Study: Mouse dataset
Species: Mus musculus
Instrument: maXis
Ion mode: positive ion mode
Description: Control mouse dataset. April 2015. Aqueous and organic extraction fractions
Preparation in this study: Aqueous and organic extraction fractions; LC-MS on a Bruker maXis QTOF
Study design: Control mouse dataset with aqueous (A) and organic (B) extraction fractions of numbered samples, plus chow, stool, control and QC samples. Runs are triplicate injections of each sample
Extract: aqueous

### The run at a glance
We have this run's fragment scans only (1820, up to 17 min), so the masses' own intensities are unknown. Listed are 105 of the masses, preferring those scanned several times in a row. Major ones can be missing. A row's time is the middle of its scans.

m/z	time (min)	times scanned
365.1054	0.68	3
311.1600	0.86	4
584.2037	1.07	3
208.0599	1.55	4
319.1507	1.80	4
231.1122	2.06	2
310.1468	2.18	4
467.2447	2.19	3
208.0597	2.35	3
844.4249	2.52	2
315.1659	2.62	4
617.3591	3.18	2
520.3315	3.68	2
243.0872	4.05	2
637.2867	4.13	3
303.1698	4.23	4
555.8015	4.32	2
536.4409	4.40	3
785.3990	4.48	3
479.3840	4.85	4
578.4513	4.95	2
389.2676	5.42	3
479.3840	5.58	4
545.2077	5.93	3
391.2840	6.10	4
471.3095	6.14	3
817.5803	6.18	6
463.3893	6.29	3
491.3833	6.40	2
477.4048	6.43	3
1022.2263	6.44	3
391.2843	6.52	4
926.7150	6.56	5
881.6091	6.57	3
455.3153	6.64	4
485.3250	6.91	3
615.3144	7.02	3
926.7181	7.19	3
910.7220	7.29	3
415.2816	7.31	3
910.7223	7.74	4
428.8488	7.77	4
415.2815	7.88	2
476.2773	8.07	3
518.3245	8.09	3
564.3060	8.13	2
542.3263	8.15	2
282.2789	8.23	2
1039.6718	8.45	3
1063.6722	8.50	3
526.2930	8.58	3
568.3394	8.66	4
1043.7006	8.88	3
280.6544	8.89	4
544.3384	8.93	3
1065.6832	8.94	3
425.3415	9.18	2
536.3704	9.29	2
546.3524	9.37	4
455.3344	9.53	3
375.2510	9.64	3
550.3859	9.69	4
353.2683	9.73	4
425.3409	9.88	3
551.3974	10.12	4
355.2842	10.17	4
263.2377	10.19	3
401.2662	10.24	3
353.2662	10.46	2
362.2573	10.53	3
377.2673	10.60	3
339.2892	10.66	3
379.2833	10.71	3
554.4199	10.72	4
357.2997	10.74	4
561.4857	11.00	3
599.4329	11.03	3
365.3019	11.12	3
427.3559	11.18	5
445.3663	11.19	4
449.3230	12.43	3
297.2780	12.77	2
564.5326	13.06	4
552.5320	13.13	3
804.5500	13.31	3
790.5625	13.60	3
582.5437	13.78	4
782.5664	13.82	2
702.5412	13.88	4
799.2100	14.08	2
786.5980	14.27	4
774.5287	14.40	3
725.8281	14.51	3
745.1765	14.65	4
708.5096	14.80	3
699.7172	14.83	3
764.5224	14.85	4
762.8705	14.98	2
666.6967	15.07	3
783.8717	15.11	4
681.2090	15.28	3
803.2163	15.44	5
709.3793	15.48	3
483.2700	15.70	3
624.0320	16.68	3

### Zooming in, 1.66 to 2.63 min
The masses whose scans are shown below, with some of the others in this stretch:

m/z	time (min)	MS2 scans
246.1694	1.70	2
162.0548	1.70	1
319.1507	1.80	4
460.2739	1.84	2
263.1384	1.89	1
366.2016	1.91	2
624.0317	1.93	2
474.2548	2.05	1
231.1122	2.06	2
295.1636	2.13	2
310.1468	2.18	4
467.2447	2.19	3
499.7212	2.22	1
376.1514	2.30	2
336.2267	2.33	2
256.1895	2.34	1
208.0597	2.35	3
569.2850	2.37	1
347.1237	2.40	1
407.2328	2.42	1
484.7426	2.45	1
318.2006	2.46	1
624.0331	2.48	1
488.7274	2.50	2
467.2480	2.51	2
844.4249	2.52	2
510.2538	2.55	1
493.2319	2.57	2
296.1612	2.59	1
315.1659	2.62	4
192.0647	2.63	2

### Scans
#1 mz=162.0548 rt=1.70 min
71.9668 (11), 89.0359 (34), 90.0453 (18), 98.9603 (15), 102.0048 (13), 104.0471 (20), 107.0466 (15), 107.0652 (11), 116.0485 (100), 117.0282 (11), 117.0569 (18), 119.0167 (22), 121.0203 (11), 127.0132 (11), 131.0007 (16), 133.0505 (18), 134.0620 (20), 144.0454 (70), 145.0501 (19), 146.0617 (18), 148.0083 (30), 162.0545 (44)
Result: Ion formula C9H8NO2+; adduct and structure open. May be an in-source fragment. Much of the strong signal is not assigned to this ion.

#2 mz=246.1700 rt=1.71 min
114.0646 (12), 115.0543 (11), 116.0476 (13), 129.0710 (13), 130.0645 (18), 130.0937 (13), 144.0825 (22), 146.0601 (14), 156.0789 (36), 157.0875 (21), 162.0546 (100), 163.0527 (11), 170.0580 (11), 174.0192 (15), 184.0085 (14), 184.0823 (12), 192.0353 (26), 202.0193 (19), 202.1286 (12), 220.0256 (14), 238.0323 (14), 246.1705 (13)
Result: Unassigned.

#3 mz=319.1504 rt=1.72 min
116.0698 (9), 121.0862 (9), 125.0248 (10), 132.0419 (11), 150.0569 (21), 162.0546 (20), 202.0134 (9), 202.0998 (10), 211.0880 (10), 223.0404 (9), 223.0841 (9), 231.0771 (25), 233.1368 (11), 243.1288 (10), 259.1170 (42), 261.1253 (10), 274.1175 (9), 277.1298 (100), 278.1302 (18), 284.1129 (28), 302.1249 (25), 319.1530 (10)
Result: Tentative composition C14H19N6O3+. A better scan would help confirm this. Estimated probability 0.71.
Annotated peaks:
116.0698 C5H10NO2+
121.0862 C5H13O3+
132.0419 C6H4N4+•
162.0546 C9H8NO2+
259.1170 C13H15N4O2+ loss of CH4N2O
277.1298 C13H17N4O3+ loss of CH2N2
284.1129 C14H14N5O2+ loss of H2O + NH3
302.1249 C14H16N5O3+ loss of NH3
319.1530 C14H19N6O3+ (precursor)

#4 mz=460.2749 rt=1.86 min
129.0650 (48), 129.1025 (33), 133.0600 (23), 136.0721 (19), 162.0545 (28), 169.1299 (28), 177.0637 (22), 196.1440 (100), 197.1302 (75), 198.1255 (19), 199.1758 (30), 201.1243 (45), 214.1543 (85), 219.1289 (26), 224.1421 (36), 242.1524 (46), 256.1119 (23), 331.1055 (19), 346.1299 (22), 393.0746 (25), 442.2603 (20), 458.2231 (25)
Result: Fragments with one fitting formula: 129.1025 C6H13N2O+, 129.0650 C5H9N2O2+.

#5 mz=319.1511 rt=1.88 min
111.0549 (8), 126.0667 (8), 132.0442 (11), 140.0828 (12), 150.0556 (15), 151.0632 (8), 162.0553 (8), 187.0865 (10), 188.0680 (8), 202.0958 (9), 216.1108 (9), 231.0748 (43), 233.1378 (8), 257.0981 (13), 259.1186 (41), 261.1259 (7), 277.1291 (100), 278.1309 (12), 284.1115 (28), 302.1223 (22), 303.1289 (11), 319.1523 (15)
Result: Ion C14H19N6O3+, likely [M+H]+ of C14H18N6O3; structure open. Estimated probability 0.75.
Annotated peaks:
111.0549 C5H7N2O+
132.0442 C8H6NO+
187.0865 C11H11N2O+
202.0958 C11H12N3O+
231.0748 C12H11N2O3+ loss of C2H8N4
233.1378 C12H17N4O+ loss of C2H2N2O2
259.1186 C13H15N4O2+ loss of CH4N2O
277.1291 C13H17N4O3+ loss of CH2N2
284.1115 C14H14N5O2+ loss of H2O + NH3
302.1223 C14H16N5O3+ loss of NH3
319.1523 C14H19N6O3+ (precursor)

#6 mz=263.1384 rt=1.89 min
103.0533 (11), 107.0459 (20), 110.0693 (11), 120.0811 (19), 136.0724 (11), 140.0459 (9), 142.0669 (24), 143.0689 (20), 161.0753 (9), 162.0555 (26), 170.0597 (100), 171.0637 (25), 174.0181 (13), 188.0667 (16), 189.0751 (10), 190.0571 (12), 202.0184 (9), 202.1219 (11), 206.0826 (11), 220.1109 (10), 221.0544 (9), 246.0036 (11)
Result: Tentative composition C14H19N2O3+.

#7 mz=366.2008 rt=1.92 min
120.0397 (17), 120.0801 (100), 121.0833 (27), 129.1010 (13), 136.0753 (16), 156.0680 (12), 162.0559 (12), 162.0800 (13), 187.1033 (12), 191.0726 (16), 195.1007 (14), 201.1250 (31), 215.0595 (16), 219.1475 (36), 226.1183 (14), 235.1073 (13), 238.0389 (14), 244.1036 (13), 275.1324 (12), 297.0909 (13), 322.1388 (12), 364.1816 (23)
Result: Fragments with one fitting formula: 136.0753 C8H10NO+, 120.0801 C8H10N+.

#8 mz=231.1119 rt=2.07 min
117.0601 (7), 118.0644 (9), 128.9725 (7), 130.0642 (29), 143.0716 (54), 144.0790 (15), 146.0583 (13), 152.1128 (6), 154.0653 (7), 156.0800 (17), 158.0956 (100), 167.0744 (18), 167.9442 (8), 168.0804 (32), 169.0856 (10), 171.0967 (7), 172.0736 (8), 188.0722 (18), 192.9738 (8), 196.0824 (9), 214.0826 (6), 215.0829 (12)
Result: Ion C13H15N2O2+, likely [M+H]+ of C13H14N2O2; structure open. A better scan would help confirm this. Estimated probability 0.74.
Possible structures for C13H14N2O2 [M+H]+ (probability):
Tetrahydroharman-3-carboxylic acid, CC1NC(C(=O)O)Cc2c1[nH]c1ccccc21 18%
none of these 82%
Annotated peaks:
118.0644 C8H8N+
130.0642 C9H8N+
143.0716 C10H9N+•
154.0653 C11H8N+ loss of C2H7NO2
156.0800 C11H10N+ loss of C2H5NO2
158.0956 C11H12N+ loss of C2H3NO2
168.0804 C12H10N+ loss of CH5NO2

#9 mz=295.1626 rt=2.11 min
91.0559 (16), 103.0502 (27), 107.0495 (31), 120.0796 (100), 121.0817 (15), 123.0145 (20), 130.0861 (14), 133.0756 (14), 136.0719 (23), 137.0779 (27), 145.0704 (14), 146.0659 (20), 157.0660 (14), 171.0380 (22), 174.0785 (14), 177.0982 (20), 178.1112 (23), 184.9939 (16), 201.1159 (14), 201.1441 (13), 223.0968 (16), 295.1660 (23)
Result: Fragments with one fitting formula: 130.0861 C6H12NO2+, 120.0796 C8H10N+.

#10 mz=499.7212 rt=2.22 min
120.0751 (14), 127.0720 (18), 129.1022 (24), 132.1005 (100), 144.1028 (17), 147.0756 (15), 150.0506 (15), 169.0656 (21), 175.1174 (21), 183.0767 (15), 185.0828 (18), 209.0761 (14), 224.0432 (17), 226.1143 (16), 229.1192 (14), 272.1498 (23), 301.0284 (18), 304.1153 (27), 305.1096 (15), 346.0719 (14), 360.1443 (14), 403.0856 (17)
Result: Fragments with one fitting formula: 147.0756 C5H11N2O3+, 129.1022 C6H13N2O+.

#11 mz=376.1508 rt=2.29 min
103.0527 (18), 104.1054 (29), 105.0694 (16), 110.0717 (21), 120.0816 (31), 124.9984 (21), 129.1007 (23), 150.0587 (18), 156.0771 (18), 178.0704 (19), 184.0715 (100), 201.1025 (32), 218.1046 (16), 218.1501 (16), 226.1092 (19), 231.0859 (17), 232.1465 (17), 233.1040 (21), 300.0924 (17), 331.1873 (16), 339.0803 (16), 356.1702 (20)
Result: Fragments with one fitting formula: 105.0694 C8H9+.

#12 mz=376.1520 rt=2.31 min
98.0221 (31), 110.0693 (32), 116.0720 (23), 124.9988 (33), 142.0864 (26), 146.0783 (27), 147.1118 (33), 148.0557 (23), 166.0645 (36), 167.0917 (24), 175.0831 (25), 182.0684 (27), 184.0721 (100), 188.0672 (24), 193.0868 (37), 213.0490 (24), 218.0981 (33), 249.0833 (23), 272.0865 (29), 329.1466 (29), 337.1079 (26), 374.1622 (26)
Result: Fragments with one fitting formula: 147.1118 C6H15N2O2+, 142.0864 C7H12NO2+.

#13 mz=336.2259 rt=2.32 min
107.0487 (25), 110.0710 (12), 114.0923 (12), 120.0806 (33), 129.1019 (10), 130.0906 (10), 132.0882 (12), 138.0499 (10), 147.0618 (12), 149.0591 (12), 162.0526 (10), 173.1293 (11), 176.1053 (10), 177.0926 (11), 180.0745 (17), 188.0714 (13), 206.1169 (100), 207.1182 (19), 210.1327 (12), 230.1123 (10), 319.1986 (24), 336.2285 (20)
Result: Precursor loses NH3 to 319.1986. Tentative formulas, best first: C18H30N3O3+, score 0.60. If right, neutral C18H29N3O3, [M+H]+. Under C18H30N3O3+: assigned product ions: 319.1986 C18H27N2O3+, 206.1169 C12H16NO2+, 176.1053 C11H14NO+, 149.0591 C9H9O2+, 129.1019 C6H13N2O+, 120.0806 C8H10N+, 110.0710 C5H8N3+, 107.0487 C7H7O+.

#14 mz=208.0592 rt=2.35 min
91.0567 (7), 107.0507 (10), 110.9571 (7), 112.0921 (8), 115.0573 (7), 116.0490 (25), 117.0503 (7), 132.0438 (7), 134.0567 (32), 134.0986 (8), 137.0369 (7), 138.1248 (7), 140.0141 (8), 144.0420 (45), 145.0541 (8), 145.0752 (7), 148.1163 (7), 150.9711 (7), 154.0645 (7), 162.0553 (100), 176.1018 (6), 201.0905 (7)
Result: Tentative composition C10H10NO4+.

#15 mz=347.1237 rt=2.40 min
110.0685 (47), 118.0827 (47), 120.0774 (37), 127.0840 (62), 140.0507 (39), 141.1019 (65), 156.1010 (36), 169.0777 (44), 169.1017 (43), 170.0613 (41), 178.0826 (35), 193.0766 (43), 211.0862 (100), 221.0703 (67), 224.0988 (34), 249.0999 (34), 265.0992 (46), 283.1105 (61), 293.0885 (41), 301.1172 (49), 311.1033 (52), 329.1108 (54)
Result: Ion C17H19N2O6+, likely [M+H]+ of C17H18N2O6; structure open.

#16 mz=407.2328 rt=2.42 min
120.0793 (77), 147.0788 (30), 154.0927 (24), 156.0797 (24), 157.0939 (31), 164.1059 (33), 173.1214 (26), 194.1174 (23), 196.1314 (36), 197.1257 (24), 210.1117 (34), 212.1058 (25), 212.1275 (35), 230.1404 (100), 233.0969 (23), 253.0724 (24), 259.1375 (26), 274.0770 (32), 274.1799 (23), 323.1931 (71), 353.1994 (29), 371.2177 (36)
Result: Precursor loses 3 H2O to 353.1994. Fragments with one fitting formula: 156.0797 C11H10N+.

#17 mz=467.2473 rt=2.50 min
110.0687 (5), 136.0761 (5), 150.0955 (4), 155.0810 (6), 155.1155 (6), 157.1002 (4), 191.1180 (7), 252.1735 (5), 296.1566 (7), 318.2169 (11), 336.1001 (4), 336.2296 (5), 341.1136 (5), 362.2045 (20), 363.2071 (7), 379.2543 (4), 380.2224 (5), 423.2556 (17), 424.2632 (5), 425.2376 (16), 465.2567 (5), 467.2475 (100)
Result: Precursor loses CO2 to 423.2556. Fragments with one fitting formula: 157.1002 C12H13+, 136.0761 C8H10NO+.

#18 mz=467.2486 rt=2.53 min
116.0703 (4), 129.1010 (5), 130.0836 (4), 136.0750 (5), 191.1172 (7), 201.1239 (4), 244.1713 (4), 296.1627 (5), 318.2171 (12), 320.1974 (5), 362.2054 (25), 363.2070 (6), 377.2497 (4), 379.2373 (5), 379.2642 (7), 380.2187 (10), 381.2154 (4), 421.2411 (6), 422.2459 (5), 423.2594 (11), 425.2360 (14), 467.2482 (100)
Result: Tentative composition C22H35N4O7+. Estimated probability 0.58.
Possible structures for C22H34N4O7 [M+H]+ (probability):
CC(=O)NC(CCCCN=c1ccn(CCCCC(NC(C)=O)C(=O)O)c(C)c1O)C(=O)O 22%
none of these 78%
Annotated peaks:
116.0703 C5H10NO2+
129.1010 C6H13N2O+
136.0750 C8H10NO+
191.1172 C11H15N2O+
296.1627 C19H22NO2+
318.2171 C18H28N3O2+
362.2054 C19H28N3O4+
421.2411 C21H33N4O5+ loss of CH2O2
423.2594 C21H35N4O5+ loss of CO2
425.2360 C20H33N4O6+ loss of C2H2O
467.2482 C22H35N4O7+ (precursor)

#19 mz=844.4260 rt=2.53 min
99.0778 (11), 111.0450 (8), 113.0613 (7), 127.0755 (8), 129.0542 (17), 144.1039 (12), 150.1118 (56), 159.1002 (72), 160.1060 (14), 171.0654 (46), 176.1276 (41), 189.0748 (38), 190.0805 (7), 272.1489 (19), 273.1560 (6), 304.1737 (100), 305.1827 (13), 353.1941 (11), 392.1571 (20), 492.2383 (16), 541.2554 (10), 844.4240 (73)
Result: Fragments with one fitting formula: 150.1118 C6H16NO3+, 129.0542 C6H9O3+, 127.0755 C7H11O2+.

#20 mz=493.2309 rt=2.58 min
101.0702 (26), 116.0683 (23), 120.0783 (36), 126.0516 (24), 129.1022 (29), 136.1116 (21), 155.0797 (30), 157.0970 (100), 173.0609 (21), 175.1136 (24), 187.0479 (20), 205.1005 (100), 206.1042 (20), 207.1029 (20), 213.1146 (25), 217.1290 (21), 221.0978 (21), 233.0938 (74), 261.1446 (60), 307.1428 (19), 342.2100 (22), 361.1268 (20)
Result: Fragments with one fitting formula: 136.1116 C9H14N+, 129.1022 C6H13N2O+, 101.0702 C4H9N2O+.

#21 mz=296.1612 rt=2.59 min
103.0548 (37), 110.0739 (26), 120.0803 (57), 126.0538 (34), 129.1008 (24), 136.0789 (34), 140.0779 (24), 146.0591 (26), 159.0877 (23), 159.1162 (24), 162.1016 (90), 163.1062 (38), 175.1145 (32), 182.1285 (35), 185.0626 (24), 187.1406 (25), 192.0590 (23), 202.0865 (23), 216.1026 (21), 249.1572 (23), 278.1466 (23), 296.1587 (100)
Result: Fragments with one fitting formula: 162.1016 C9H12N3+, 159.1162 C12H15+, 120.0803 C8H10N+. Tentative formulas, best first: C14H22N3O4+, score 0.12.

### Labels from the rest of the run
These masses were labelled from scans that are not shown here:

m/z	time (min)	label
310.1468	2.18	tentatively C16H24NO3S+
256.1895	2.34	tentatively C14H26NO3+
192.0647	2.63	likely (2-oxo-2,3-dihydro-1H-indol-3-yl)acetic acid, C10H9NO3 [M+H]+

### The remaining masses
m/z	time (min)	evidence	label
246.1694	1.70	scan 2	unknown
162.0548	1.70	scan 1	probably C9H8NO2+ (the spectrum may be mixed)
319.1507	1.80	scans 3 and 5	probably C14H18N6O3 [M+H]+
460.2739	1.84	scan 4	unknown
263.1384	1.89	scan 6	tentatively C14H19N2O3+
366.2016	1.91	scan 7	unknown
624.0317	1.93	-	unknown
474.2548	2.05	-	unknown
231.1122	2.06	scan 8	probably C13H14N2O2 [M+H]+
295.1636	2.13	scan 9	unknown
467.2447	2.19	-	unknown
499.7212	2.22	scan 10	unknown
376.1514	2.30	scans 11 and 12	unknown
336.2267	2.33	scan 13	unknown
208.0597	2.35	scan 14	tentatively C10H10NO4+
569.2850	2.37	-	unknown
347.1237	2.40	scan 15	probably C17H18N2O6 [M+H]+
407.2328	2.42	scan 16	unknown
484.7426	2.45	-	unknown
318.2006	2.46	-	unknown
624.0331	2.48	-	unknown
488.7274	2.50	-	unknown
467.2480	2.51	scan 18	tentatively C22H35N4O7+
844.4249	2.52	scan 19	unknown
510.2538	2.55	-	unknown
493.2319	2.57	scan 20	unknown
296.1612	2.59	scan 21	unknown
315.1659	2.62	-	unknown